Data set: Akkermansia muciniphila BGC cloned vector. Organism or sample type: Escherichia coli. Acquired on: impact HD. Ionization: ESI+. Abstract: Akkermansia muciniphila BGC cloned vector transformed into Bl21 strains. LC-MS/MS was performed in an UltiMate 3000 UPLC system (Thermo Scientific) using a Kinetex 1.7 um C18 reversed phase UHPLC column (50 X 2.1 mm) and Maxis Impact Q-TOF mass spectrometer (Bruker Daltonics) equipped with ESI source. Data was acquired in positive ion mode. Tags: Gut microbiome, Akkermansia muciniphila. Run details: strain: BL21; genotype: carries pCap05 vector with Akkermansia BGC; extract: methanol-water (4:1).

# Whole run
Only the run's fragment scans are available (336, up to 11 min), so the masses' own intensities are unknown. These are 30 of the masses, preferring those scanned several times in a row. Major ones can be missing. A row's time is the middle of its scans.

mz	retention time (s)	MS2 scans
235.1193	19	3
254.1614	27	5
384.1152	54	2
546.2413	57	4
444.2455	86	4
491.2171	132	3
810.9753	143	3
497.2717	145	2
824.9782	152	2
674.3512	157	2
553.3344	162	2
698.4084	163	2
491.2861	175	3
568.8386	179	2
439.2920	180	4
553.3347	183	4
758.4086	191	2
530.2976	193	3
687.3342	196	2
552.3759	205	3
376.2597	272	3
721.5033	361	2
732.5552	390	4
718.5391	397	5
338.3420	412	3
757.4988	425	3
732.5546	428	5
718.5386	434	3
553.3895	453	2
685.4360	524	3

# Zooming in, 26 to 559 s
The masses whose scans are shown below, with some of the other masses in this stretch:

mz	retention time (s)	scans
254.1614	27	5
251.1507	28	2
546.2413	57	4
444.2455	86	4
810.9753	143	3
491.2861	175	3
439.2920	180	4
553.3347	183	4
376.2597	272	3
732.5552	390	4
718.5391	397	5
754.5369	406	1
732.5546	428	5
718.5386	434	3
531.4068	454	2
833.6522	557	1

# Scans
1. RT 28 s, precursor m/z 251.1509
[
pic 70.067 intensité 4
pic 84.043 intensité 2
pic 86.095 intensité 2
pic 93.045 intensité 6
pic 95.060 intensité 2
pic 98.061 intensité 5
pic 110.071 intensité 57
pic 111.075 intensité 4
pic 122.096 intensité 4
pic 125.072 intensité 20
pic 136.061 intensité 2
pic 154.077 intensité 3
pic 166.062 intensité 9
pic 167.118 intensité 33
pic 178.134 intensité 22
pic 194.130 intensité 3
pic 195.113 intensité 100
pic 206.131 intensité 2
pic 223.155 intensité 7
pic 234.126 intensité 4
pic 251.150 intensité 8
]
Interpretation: Ion C12H19N4O2+, likely [M+H]+ of C12H18N4O2; structure open. (p = 0.85). Likely class: Carboxylic acids and derivatives.
Chance of each structure for C12H18N4O2 [M+H]+:
- Cyclo(histidyl-leucyl), CC(C)CC1NC(=O)C(Cc2cnc[nH]2)NC1=O, p=0.37
- something else, p=0.63

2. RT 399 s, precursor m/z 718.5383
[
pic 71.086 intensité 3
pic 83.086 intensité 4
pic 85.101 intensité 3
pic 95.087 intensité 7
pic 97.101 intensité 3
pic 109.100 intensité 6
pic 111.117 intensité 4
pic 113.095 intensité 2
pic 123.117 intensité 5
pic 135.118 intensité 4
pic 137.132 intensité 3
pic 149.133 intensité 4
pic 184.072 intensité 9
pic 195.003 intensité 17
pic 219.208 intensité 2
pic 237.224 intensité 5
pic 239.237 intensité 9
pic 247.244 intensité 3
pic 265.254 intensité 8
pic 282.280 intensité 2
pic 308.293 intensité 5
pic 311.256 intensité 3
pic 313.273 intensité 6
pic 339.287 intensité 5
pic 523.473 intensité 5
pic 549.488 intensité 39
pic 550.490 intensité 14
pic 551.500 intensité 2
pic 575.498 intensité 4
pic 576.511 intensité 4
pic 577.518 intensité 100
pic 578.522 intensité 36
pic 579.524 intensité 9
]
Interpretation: Losses from the precursor: C2H8NO4P to 577.518. The ion is C39H77NO8P+.

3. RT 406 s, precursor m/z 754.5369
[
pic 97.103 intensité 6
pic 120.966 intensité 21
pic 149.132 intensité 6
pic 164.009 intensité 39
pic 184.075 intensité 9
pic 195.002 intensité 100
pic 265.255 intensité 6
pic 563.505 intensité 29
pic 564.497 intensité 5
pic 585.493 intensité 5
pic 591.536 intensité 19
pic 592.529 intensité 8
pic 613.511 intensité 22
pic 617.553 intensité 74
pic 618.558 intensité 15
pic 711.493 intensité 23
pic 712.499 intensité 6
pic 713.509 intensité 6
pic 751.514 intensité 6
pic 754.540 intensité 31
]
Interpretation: Fragment formulas: 713.509 C38H75NaO8P+, 711.493 C38H73NaO8P+, 184.075 C12H10NO+, 164.009 C2H8NNaO4P+. The ion is C40H78NNaO8P+. (p = 0.91)

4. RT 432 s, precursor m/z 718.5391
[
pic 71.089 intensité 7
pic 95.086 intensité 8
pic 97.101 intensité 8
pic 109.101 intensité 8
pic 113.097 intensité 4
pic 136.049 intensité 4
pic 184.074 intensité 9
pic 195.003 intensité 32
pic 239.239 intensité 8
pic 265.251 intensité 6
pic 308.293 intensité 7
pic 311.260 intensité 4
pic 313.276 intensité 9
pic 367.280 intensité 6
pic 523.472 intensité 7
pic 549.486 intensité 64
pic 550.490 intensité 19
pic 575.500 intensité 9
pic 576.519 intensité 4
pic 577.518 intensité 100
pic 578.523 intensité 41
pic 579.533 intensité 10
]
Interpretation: The ion is C39H77NO8P+. This scan alone may not settle the call.

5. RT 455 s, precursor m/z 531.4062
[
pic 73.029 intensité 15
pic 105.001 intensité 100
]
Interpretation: The ion is C30H59O5S+. This scan alone may not settle the call. (p = 0.96)

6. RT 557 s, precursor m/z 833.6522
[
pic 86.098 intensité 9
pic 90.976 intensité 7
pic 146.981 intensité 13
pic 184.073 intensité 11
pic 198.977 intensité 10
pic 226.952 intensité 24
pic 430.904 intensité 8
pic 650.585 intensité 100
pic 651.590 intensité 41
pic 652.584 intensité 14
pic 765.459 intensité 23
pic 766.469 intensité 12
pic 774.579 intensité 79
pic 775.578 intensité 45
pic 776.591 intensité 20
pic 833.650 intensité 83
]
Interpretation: Losses from the precursor: C3H9N to 774.579. The ion is C47H91N2NaO6P+.

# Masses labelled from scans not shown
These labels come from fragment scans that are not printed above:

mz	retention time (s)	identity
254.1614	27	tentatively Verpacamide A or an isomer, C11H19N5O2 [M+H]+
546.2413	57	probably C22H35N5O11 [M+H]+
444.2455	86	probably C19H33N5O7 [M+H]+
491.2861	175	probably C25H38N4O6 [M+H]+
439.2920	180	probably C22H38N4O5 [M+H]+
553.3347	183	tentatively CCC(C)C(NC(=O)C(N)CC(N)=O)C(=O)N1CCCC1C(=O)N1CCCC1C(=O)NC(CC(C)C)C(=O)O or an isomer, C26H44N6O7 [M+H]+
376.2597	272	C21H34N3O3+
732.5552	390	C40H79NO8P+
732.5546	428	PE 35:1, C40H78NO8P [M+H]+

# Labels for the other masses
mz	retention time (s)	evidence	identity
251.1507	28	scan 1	probably C12H18N4O2 [M+H]+
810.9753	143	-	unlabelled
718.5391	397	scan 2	probably C39H77NO8P+
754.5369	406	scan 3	C40H78NNaO8P+
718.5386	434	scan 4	probably C39H77NO8P+
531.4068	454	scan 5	probably C30H59O5S+
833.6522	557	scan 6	probably C47H91N2NaO6P+